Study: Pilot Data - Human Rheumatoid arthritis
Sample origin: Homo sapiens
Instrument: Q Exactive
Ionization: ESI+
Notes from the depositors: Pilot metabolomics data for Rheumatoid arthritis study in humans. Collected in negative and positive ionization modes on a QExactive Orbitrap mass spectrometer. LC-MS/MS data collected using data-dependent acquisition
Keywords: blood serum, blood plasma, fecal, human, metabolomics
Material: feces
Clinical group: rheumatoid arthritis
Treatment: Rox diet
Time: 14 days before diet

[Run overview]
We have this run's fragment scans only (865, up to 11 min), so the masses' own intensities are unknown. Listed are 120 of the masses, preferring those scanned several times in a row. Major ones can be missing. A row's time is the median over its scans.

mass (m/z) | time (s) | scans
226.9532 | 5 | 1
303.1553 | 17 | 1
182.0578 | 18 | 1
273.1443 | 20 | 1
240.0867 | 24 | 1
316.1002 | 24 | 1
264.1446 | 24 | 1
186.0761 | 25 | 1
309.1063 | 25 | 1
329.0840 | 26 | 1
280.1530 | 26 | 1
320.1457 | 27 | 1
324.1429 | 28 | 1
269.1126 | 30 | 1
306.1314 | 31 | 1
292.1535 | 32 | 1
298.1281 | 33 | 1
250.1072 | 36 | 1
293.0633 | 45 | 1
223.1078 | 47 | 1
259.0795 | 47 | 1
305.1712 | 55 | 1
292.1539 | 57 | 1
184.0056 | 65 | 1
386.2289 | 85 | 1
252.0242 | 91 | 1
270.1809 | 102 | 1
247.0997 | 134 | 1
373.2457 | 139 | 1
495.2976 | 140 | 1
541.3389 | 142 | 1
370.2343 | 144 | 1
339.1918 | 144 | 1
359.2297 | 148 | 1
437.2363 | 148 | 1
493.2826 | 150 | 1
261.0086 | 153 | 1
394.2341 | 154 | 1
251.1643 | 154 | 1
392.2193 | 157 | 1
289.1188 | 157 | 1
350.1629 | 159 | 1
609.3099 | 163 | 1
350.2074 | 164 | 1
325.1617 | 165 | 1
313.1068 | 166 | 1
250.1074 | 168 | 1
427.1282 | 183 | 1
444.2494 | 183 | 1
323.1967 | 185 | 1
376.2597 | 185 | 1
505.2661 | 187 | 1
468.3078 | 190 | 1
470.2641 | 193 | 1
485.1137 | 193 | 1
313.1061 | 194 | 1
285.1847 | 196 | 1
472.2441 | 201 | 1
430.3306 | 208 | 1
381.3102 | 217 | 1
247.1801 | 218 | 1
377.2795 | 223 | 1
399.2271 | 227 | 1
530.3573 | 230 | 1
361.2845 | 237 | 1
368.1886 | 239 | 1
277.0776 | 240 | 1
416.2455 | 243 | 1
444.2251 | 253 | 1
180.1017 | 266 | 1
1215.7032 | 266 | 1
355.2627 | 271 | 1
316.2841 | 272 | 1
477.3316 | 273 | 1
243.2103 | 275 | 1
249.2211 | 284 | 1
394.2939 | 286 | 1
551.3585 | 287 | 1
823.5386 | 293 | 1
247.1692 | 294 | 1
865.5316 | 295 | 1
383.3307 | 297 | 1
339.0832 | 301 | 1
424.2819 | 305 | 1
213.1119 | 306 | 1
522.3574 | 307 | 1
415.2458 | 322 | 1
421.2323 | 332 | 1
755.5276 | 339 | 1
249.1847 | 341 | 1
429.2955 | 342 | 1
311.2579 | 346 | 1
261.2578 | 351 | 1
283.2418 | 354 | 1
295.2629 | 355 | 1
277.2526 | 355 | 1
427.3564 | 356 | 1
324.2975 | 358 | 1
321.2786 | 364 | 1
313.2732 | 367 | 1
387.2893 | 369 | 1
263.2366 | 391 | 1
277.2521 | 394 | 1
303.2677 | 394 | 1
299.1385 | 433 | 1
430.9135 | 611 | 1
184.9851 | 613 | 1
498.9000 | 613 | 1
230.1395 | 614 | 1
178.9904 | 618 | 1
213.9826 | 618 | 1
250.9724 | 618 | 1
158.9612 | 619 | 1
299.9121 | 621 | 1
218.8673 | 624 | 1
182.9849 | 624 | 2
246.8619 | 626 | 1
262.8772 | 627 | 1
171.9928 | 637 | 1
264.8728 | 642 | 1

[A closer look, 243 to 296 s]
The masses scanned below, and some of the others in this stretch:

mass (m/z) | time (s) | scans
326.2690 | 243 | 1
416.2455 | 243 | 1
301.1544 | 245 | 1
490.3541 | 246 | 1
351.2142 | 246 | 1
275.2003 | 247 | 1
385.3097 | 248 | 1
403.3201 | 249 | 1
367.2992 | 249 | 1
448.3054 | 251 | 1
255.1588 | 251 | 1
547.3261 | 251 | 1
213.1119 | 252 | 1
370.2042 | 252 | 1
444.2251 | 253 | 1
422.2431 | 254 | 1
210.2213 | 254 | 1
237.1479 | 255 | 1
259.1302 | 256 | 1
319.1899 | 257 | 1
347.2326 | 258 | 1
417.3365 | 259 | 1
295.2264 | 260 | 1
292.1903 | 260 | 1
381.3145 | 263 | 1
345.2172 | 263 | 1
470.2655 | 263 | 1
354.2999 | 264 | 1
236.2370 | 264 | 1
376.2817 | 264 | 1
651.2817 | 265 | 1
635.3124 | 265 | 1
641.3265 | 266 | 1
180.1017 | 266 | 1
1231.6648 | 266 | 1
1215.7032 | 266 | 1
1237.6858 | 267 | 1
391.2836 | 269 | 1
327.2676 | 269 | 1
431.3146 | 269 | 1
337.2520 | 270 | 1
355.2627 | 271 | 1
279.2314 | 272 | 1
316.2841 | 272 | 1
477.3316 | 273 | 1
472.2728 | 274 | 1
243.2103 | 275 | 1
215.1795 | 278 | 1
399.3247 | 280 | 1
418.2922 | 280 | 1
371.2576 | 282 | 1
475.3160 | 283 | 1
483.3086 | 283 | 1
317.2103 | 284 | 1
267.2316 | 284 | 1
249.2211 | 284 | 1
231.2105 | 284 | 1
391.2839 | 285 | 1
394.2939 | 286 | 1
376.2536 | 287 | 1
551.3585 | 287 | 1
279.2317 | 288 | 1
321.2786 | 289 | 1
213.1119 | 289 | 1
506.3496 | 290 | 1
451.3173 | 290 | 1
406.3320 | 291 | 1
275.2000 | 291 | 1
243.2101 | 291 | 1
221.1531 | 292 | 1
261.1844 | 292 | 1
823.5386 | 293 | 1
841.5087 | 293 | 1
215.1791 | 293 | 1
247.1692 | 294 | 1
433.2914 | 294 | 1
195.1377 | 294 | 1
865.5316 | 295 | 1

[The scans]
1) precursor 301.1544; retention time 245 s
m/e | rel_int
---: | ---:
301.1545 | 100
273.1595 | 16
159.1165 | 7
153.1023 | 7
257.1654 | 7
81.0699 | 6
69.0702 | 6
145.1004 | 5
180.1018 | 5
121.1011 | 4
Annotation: C17H21N2O3+; most likely C17H20N2O3 as [M+H]+. No structure assigned.
Annotated peaks: 69.0702 = C5H9+; 81.0699 = C6H9+; 121.1011 = C9H13+ loss of C8H8N2O3; 145.1004 = C11H13+ loss of C6H8N2O3; 153.1023 = C8H13N2O+ loss of C9H8O2; 159.1165 = C12H15+ loss of C5H6N2O3; 180.1018 = C10H14NO2+ loss of C7H7NO; 257.1654 = C16H21N2O+ loss of CO2; 273.1595 = C16H21N2O2+ loss of CO; 301.1545 = C17H21N2O3+ precursor

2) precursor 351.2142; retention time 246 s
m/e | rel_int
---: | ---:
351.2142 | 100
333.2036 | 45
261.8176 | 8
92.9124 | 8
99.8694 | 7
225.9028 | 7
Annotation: Best ion formula, uncertain: C18H32NaO5+.
Annotated peaks: 333.2036 = C18H30NaO4+ loss of H2O; 351.2142 = C18H32NaO5+ precursor

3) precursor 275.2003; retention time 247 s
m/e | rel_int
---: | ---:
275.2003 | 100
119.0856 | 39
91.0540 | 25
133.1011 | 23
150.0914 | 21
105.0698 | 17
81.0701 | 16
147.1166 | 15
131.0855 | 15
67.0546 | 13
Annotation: Composition C18H27O2+; not identified further.
Annotated peaks: 67.0546 = C5H7+; 81.0701 = C6H9+ loss of C12H18O2; 91.0540 = C7H7+ loss of C11H20O2; 105.0698 = C8H9+ loss of C10H18O2; 119.0856 = C9H11+ loss of C9H16O2; 131.0855 = C10H11+ loss of C8H16O2; 133.1011 = C10H13+ loss of C8H14O2; 147.1166 = C11H15+ loss of C7H12O2; 275.2003 = C18H27O2+ precursor

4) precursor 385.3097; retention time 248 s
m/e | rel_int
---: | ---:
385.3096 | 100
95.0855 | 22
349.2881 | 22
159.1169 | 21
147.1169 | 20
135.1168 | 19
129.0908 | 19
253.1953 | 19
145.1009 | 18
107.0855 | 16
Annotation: Composition C26H41O2+; not identified further.
Annotated peaks: 95.0855 = C7H11+; 107.0855 = C8H11+; 129.0908 = C7H13O2+; 135.1168 = C10H15+; 145.1009 = C11H13+; 147.1169 = C11H15+; 159.1169 = C12H15+; 253.1953 = C19H25+ loss of C7H16O2; 349.2881 = C26H37+ loss of 2 H2O; 385.3096 = C26H41O2+ precursor

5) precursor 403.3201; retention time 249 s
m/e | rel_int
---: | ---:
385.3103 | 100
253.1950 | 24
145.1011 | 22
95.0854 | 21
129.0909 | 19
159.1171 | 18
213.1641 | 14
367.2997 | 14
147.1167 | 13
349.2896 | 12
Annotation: Composition C26H43O3+; not identified further.
Annotated peaks: 95.0854 = C7H11+; 129.0909 = C7H13O2+; 145.1011 = C11H13+; 147.1167 = C11H15+; 159.1171 = C12H15+; 213.1641 = C16H21+ loss of C10H22O3; 349.2896 = C26H37+ loss of 3 H2O; 367.2997 = C26H39O+ loss of 2 H2O; 385.3103 = C26H41O2+ loss of H2O

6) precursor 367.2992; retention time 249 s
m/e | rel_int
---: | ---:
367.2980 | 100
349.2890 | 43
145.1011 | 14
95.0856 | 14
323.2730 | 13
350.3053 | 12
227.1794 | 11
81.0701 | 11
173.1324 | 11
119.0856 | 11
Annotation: Composition C26H39O+; not identified further. Likely class: Steroids and steroid derivatives.
Annotated peaks: 81.0701 = C6H9+; 95.0856 = C7H11+; 119.0856 = C9H11+; 145.1011 = C11H13+; 173.1324 = C13H17+ loss of C13H22O; 227.1794 = C17H23+ loss of C9H16O; 323.2730 = C24H35+ loss of C2H4O; 349.2890 = C26H37+ loss of H2O; 367.2980 = C26H39O+ precursor

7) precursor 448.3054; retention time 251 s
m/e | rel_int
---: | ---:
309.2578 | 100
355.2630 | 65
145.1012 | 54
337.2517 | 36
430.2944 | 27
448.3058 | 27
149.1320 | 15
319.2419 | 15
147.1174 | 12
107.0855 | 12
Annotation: Composition C26H42NO5+; not identified further. Likely class: Steroids and steroid derivatives.
Annotated peaks: 107.0855 = C8H11+; 145.1012 = C11H13+; 147.1174 = C11H15+; 149.1320 = C11H17+; 309.2578 = C23H33+ loss of C3H9NO5; 319.2419 = C24H31+; 337.2517 = C24H33O+; 355.2630 = C24H35O2+ loss of C2H7NO3; 430.2944 = C26H40NO4+ loss of H2O; 448.3058 = C26H42NO5+ precursor

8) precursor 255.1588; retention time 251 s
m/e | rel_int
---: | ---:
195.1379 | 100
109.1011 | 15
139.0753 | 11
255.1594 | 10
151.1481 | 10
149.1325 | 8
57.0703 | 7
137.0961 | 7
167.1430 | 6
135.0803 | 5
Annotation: Composition C14H23O4+; not identified further.
Annotated peaks: 57.0703 = C4H9+ loss of C10H14O4; 109.1011 = C8H13+ loss of C6H10O4; 135.0803 = C9H11O+ loss of C5H12O3; 137.0961 = C9H13O+ loss of C5H10O3; 139.0753 = C8H11O2+ loss of C6H12O2; 149.1325 = C11H17+ loss of C3H6O4; 151.1481 = C11H19+ loss of C3H4O4; 167.1430 = C11H19O+ loss of C3H4O3; 195.1379 = C12H19O2+ loss of C2H4O2; 255.1594 = C14H23O4+ precursor

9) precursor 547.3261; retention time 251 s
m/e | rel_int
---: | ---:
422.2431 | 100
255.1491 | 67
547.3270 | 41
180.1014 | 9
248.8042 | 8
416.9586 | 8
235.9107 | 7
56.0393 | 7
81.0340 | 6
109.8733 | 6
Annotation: C32H43N4O4+; most likely C32H42N4O4 as [M+H]+. No structure assigned. A better scan would help confirm this.
Annotated peaks: 81.0340 = C5H5O+; 180.1014 = C10H14NO2+; 255.1491 = C16H19N2O+; 422.2431 = C25H32N3O3+ loss of C7H11NO; 547.3270 = C32H43N4O4+ precursor

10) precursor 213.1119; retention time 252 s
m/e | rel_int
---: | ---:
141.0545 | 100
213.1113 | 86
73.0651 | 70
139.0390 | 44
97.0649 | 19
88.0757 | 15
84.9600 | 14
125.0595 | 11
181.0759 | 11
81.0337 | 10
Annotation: C11H17O4+; most likely C11H16O4 as [M+H]+. No structure assigned.
Annotated peaks: 73.0651 = C4H9O+ loss of C7H8O3; 81.0337 = C5H5O+ loss of C6H12O3; 97.0649 = C6H9O+ loss of C5H8O3; 125.0595 = C7H9O2+ loss of C4H8O2; 139.0390 = C7H7O3+ loss of C4H10O; 141.0545 = C7H9O3+ loss of C4H8O; 213.1113 = C11H17O4+ precursor

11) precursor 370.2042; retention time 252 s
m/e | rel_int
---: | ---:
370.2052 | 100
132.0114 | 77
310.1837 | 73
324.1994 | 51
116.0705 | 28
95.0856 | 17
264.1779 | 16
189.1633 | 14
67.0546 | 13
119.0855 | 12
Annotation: C19H32NO4S+; most likely C19H31NO4S as [M+H]+. No structure assigned.
Annotated peaks: 67.0546 = C5H7+; 95.0856 = C7H11+; 116.0705 = C5H10NO2+; 119.0855 = C9H11+; 132.0114 = C4H6NO2S+; 189.1633 = C14H21+ loss of C5H11NO4S; 264.1779 = C16H26NS+ loss of C3H6O4; 310.1837 = C17H28NO2S+ loss of C2H4O2; 324.1994 = C18H30NO2S+ loss of CH2O2; 370.2052 = C19H32NO4S+ precursor

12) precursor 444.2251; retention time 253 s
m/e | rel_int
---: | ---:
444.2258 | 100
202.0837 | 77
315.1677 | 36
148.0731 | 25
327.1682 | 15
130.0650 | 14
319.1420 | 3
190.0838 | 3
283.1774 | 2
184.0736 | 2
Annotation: Best ion formula, uncertain: C25H31N3NaO3+.
Annotated peaks: 130.0650 = C9H8N+; 148.0731 = C7H11NNaO+; 202.0837 = C10H13NNaO2+; 315.1677 = C16H24N2NaO3+ loss of C9H7N; 319.1420 = C18H20N2NaO2+ loss of C7H11NO; 327.1682 = C17H24N2NaO3+ loss of C8H7N; 444.2258 = C25H31N3NaO3+ precursor

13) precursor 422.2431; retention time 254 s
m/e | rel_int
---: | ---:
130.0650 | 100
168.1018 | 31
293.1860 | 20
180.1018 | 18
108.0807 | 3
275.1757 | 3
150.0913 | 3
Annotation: C25H32N3O3+; most likely C25H31N3O3 as [M+H]+. No structure assigned.
Annotated peaks: 130.0650 = C9H8N+; 168.1018 = C9H14NO2+; 180.1018 = C10H14NO2+; 293.1860 = C16H25N2O3+ loss of C9H7N

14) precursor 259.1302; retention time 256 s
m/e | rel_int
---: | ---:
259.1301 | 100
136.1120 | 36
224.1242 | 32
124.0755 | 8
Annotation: Composition C14H20NaO3+; not identified further. This ion alone may not settle the call.

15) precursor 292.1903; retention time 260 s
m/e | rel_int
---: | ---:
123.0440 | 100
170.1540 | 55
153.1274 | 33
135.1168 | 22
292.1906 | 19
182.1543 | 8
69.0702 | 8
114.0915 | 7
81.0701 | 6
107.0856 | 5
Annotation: Tentatively N-[(3,4-dihydroxyphenyl)methyl]-8-methylnon-6-enamide, CC(C)C=CCCCCC(=O)NCc1ccc(O)c(O)c1 (C17H25NO3, [M+H]+).
Annotated peaks: 69.0702 = C5H9+; 81.0701 = C6H9+; 107.0856 = C8H11+ loss of C9H15NO3; 114.0915 = C6H12NO+ loss of C11H14O2; 123.0440 = C7H7O2+ loss of C10H19NO; 135.1168 = C10H15+ loss of C7H11NO3; 153.1274 = C10H17O+ loss of C7H9NO2; 170.1540 = C10H20NO+ loss of C7H6O2; 182.1543 = C11H20NO+ loss of C6H6O2; 292.1906 = C17H26NO3+ precursor
Ranked candidates for C17H25NO3 [M+H]+: 0.61 N-[(3,4-dihydroxyphenyl)methyl]-8-methylnon-6-enamide, CC(C)C=CCCCCC(=O)NCc1ccc(O)c(O)c1; 0.39 not listed

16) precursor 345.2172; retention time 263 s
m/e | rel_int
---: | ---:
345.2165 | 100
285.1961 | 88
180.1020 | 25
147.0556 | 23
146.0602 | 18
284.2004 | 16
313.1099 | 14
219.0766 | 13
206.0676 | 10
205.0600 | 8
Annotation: C20H29N2O3+; most likely C20H28N2O3 as [M+H]+. No structure assigned. A better scan would help confirm this.
Annotated peaks: 146.0602 = C9H8NO+ loss of C11H21NO2; 147.0556 = C8H7N2O+ loss of C12H22O2; 180.1020 = C10H14NO2+ loss of C10H15NO; 205.0600 = C10H9N2O3+ loss of C10H20; 219.0766 = C11H11N2O3+ loss of C9H18; 284.2004 = C19H26NO+ loss of CH3NO2; 285.1961 = C18H25N2O+ loss of C2H4O2; 345.2165 = C20H29N2O3+ precursor

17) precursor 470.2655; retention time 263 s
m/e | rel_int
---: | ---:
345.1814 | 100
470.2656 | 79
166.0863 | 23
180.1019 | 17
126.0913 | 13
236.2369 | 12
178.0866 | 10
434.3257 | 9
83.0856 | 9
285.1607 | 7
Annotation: Fragments with one fitting formula: 126.0913 C7H12NO+, 83.0856 C6H11+.

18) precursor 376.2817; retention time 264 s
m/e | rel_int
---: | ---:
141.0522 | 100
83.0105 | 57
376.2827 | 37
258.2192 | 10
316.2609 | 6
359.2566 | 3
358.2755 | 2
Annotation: C21H39NNaO3+; most likely C21H39NO3 as [M+Na]+. No structure assigned. This ion alone may not settle the call.
Annotated peaks: 83.0105 = C2H4NaO2+; 141.0522 = C5H10NaO3+; 258.2192 = C16H29NNa+ loss of C5H10O3; 316.2609 = C19H35NNaO+ loss of C2H4O2; 376.2827 = C21H39NNaO3+ precursor

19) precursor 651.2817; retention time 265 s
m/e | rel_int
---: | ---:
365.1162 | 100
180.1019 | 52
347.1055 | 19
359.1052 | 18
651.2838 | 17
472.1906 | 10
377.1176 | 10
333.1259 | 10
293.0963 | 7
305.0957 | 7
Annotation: Formula candidates: C40H40N2NaO5+ 0.26.

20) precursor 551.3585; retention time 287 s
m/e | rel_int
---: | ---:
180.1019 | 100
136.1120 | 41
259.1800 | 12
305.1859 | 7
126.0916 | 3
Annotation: Fragments with one fitting formula: 136.1120 C9H14N+. Formula candidates: C32H47N4O4+ 0.11.

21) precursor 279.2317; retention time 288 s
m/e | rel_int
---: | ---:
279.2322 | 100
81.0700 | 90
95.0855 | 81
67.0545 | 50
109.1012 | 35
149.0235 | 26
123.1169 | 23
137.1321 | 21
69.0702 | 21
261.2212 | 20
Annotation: Composition C18H31O2+; not identified further.
Annotated peaks: 67.0545 = C5H7+; 69.0702 = C5H9+; 81.0700 = C6H9+ loss of C12H22O2; 95.0855 = C7H11+ loss of C11H20O2; 109.1012 = C8H13+ loss of C10H18O2; 123.1169 = C9H15+ loss of C9H16O2; 137.1321 = C10H17+ loss of C8H14O2; 261.2212 = C18H29O+ loss of H2O; 279.2322 = C18H31O2+ precursor

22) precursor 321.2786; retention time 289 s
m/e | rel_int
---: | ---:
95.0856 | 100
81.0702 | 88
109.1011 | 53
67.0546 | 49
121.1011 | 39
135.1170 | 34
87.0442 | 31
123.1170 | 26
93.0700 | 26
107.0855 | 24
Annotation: Composition C21H37O2+; not identified further.
Annotated peaks: 67.0546 = C5H7+; 81.0702 = C6H9+; 87.0442 = C4H7O2+; 93.0700 = C7H9+; 95.0856 = C7H11+; 107.0855 = C8H11+; 109.1011 = C8H13+; 121.1011 = C9H13+; 123.1170 = C9H15+ loss of C12H22O2; 135.1170 = C10H15+ loss of C11H22O2

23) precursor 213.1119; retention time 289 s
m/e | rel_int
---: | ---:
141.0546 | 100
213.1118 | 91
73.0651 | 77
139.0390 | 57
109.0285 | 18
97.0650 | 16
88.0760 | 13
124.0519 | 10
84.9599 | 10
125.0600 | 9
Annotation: C11H17O4+; most likely C11H16O4 as [M+H]+. No structure assigned.
Annotated peaks: 73.0651 = C4H9O+ loss of C7H8O3; 97.0650 = C6H9O+ loss of C5H8O3; 109.0285 = C6H5O2+ loss of C5H12O2; 125.0600 = C7H9O2+ loss of C4H8O2; 139.0390 = C7H7O3+ loss of C4H10O; 141.0546 = C7H9O3+ loss of C4H8O; 213.1118 = C11H17O4+ precursor

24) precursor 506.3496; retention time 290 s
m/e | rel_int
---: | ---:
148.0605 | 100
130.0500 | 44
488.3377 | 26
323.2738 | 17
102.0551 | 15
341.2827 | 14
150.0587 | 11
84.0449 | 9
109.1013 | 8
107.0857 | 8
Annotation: Tentatively glutamylolithocholic acid, CC(CCC(=O)NC(CCC(=O)O)C(=O)O)C1CCC2C3CCC4CC(O)CCC4(C)C3CCC12C or a related isomer (C29H47NO6, [M+H]+). Likely class: Steroids and steroid derivatives.
Annotated peaks: 84.0449 = C4H6NO+; 102.0551 = C4H8NO2+; 107.0857 = C8H11+; 109.1013 = C8H13+; 130.0500 = C5H8NO3+; 148.0605 = C5H10NO4+; 323.2738 = C24H35+ loss of C5H13NO6; 341.2827 = C24H37O+ loss of C5H11NO5; 488.3377 = C29H46NO5+ loss of H2O
Ranked candidates for C29H47NO6 [M+H]+: 0.26 glutamylolithocholic acid, CC(CCC(=O)NC(CCC(=O)O)C(=O)O)C1CCC2C3CCC4CC(O)CCC4(C)C3CCC12C; 0.74 not listed

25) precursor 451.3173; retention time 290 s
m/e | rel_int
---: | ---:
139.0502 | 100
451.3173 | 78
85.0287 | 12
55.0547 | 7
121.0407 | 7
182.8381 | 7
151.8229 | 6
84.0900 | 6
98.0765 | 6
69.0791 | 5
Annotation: Fragments with one fitting formula: 139.0502 C6H7N2O2+, 85.0287 C4H5O2+, 55.0547 C4H7+.

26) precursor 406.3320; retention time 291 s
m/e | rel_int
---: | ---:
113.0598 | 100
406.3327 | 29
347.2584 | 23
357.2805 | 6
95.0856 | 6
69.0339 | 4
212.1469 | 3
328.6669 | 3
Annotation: C25H44NO3+; most likely C25H44NO3 as [M]+. No structure assigned.
Annotated peaks: 69.0339 = C4H5O+; 95.0856 = C7H11+; 113.0598 = C6H9O2+; 347.2584 = C22H35O3+ loss of C3H9N; 406.3327 = C25H44NO3+ precursor

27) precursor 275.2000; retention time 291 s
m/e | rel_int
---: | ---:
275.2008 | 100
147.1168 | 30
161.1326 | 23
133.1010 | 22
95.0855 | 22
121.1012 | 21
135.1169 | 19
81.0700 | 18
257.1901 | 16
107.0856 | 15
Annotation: Composition C18H27O2+; not identified further.
Annotated peaks: 81.0700 = C6H9+ loss of C12H18O2; 95.0855 = C7H11+ loss of C11H16O2; 107.0856 = C8H11+ loss of C10H16O2; 121.1012 = C9H13+ loss of C9H14O2; 133.1010 = C10H13+ loss of C8H14O2; 135.1169 = C10H15+ loss of C8H12O2; 147.1168 = C11H15+ loss of C7H12O2; 161.1326 = C12H17+ loss of C6H10O2; 257.1901 = C18H25O+ loss of H2O; 275.2008 = C18H27O2+ precursor

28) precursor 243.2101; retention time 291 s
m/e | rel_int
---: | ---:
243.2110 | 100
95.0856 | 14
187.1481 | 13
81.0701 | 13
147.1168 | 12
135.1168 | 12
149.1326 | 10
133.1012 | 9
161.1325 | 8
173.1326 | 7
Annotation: Composition C18H27+; not identified further.
Annotated peaks: 81.0701 = C6H9+ loss of C12H18; 95.0856 = C7H11+ loss of C11H16; 133.1012 = C10H13+ loss of C8H14; 135.1168 = C10H15+ loss of C8H12; 147.1168 = C11H15+ loss of C7H12; 149.1326 = C11H17+ loss of C7H10; 161.1325 = C12H17+ loss of C6H10; 173.1326 = C13H17+ loss of C5H10; 187.1481 = C14H19+ loss of C4H8; 243.2110 = C18H27+ precursor

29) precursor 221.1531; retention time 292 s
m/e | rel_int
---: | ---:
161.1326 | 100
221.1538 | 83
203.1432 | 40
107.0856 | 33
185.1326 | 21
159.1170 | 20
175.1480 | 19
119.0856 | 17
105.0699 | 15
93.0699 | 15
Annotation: C14H21O2+; most likely C14H20O2 as [M+H]+. No structure assigned.
Annotated peaks: 93.0699 = C7H9+ loss of C7H12O2; 105.0699 = C8H9+ loss of C6H12O2; 107.0856 = C8H11+ loss of C6H10O2; 119.0856 = C9H11+ loss of C5H10O2; 159.1170 = C12H15+ loss of C2H6O2; 161.1326 = C12H17+ loss of C2H4O2; 175.1480 = C13H19+ loss of CH2O2; 185.1326 = C14H17+ loss of 2 H2O; 203.1432 = C14H19O+ loss of H2O; 221.1538 = C14H21O2+ precursor

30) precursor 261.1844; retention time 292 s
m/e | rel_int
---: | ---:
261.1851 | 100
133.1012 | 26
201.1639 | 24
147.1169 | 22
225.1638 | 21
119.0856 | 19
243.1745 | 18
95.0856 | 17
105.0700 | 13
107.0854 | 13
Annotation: Composition C17H25O2+; not identified further.
Annotated peaks: 95.0856 = C7H11+ loss of C10H14O2; 105.0700 = C8H9+ loss of C9H16O2; 107.0854 = C8H11+ loss of C9H14O2; 119.0856 = C9H11+ loss of C8H14O2; 133.1012 = C10H13+ loss of C7H12O2; 147.1169 = C11H15+ loss of C6H10O2; 201.1639 = C15H21+ loss of C2H4O2; 225.1638 = C17H21+ loss of 2 H2O; 243.1745 = C17H23O+ loss of H2O; 261.1851 = C17H25O2+ precursor

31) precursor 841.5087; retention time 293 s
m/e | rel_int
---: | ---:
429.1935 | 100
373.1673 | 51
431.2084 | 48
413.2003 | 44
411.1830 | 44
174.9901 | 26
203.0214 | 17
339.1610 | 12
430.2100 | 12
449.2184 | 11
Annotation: A weak lead: LPE O-14:1, C19H40NO6P, [2M+Na]+. This ion alone may not settle the call.
Annotated peaks: 174.9901 = C4H4N2O4P+; 430.2100 = C15H39NNaO7P2+

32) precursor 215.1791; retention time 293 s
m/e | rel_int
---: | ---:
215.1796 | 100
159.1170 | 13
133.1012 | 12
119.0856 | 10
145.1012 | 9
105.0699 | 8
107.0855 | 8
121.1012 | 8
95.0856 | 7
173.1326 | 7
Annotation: Composition C16H23+; not identified further.
Annotated peaks: 95.0856 = C7H11+ loss of C9H12; 105.0699 = C8H9+ loss of C8H14; 107.0855 = C8H11+ loss of C8H12; 119.0856 = C9H11+ loss of C7H12; 121.1012 = C9H13+ loss of C7H10; 133.1012 = C10H13+ loss of C6H10; 145.1012 = C11H13+ loss of C5H10; 159.1170 = C12H15+ loss of C4H8; 173.1326 = C13H17+ loss of C3H6; 215.1796 = C16H23+ precursor

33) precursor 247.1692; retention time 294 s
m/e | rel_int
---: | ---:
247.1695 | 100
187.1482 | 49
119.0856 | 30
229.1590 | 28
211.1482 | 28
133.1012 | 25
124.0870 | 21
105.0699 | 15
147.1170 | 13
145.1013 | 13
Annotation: Composition C16H23O2+; not identified further. Possibly formed in the source.
Annotated peaks: 105.0699 = C8H9+ loss of C8H14O2; 119.0856 = C9H11+ loss of C7H12O2; 133.1012 = C10H13+ loss of C6H10O2; 145.1013 = C11H13+ loss of C5H10O2; 147.1170 = C11H15+ loss of C5H8O2; 187.1482 = C14H19+ loss of C2H4O2; 211.1482 = C16H19+ loss of 2 H2O; 229.1590 = C16H21O+ loss of H2O; 247.1695 = C16H23O2+ precursor

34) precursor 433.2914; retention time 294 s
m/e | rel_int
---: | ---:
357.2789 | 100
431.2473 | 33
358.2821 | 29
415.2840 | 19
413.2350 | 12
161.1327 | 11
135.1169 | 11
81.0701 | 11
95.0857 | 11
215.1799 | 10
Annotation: Fragments with one fitting formula: 161.1327 C12H17+, 135.1169 C10H15+, 95.0857 C7H11+, 81.0701 C6H9+.

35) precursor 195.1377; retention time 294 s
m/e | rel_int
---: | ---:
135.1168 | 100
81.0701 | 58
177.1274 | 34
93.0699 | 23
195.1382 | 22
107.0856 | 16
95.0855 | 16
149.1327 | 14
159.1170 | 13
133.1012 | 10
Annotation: Composition C12H19O2+; not identified further.
Annotated peaks: 81.0701 = C6H9+ loss of C6H10O2; 93.0699 = C7H9+ loss of C5H10O2; 95.0855 = C7H11+ loss of C5H8O2; 107.0856 = C8H11+ loss of C4H8O2; 133.1012 = C10H13+ loss of C2H6O2; 135.1168 = C10H15+ loss of C2H4O2; 149.1327 = C11H17+ loss of CH2O2; 159.1170 = C12H15+ loss of 2 H2O; 177.1274 = C12H17O+ loss of H2O; 195.1382 = C12H19O2+ precursor

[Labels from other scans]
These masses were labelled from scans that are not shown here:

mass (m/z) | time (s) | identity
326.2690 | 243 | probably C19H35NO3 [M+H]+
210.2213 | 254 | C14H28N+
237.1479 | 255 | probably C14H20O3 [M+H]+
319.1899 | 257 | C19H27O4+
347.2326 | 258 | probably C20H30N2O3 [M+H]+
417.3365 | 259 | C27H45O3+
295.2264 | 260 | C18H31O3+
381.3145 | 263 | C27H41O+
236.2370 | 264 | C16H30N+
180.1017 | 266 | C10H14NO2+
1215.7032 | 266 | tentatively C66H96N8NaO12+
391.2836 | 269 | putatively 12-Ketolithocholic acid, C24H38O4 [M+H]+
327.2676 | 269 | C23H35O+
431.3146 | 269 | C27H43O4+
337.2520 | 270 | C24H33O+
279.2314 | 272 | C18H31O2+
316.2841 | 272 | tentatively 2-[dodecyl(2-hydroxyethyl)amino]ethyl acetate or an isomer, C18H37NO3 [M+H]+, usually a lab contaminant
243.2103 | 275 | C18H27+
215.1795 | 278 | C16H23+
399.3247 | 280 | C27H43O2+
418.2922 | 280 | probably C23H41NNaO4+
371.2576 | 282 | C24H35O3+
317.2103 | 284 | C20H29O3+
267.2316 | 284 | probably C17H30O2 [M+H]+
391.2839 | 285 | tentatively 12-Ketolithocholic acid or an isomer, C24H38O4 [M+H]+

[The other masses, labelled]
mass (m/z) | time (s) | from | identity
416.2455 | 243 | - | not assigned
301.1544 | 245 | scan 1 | probably C17H20N2O3 [M+H]+
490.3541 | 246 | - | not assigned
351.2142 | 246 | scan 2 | tentatively C18H32NaO5+
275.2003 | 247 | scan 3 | C18H27O2+
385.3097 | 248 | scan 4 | C26H41O2+
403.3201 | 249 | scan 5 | C26H43O3+
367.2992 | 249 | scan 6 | C26H39O+
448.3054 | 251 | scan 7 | C26H42NO5+
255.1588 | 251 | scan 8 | C14H23O4+
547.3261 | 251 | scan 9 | probably C32H42N4O4 [M+H]+
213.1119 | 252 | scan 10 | probably C11H16O4 [M+H]+
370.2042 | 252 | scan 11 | probably C19H31NO4S [M+H]+
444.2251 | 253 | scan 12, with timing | probably [M+Na]+ of the molecule that gives 422.2431 (C25H31N3O3)
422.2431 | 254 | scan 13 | probably C25H31N3O3 [M+H]+
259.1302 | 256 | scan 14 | probably C14H20NaO3+
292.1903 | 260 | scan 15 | tentatively N-[(3,4-dihydroxyphenyl)methyl]-8-methylnon-6-enamide, C17H25NO3 [M+H]+
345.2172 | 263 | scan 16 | probably C20H28N2O3 [M+H]+
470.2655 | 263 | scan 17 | not assigned
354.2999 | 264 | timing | probably [M+H]+ of the molecule that gives 376.2817 (C21H39NO3)
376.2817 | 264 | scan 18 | probably C21H39NO3 [M+Na]+
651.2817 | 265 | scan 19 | not assigned
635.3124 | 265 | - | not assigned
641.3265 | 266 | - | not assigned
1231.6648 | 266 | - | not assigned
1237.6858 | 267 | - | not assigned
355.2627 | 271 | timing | probably [M+H-2H2O]+ of the molecule that gives 391.2836 (putatively 12-Ketolithocholic acid)
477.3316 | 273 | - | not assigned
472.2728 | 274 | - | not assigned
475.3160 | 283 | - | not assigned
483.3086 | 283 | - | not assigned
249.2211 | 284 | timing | probably [M+H-H2O]+ of the molecule that gives 267.2316 (C17H30O2)
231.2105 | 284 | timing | probably [M+H-2H2O]+ of the molecule that gives 267.2316 (C17H30O2)
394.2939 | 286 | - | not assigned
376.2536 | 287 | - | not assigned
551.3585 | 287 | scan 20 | not assigned
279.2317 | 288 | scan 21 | C18H31O2+
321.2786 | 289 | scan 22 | C21H37O2+
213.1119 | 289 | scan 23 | probably C11H16O4 [M+H]+
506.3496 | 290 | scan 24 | tentatively glutamylolithocholic acid or an isomer, C29H47NO6 [M+H]+
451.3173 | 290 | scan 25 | not assigned
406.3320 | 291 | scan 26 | probably C25H44NO3 [M]+
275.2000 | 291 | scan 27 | C18H27O2+
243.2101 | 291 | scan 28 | C18H27+
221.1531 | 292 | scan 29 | probably C14H20O2 [M+H]+
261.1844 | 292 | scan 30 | C17H25O2+
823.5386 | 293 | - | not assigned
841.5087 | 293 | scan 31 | tentatively LPE O-14:1, C19H40NO6P [2M+Na]+
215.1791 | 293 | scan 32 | C16H23+
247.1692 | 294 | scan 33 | C16H23O2+
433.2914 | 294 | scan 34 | not assigned
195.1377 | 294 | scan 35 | C12H19O2+
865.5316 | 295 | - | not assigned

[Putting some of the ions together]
- At 254 s, 2 masses probably come from one molecule, C25H31N3O3: 422.2431 [M+H]+ and 444.2251 [M+Na]+.
- At 264 s, 2 masses probably come from one molecule, C21H39NO3: 376.2817 [M+Na]+ and 354.2999 [M+H]+.
- At 269 s, 2 masses probably come from one molecule, putatively 12-Ketolithocholic acid (C24H38O4): 391.2836 [M+H]+ and 355.2627 [M+H-2H2O]+.
- At 284 s, 3 masses probably come from one molecule, C17H30O2: 267.2316 [M+H]+, 249.2211 [M+H-H2O]+ and 231.2105 [M+H-2H2O]+.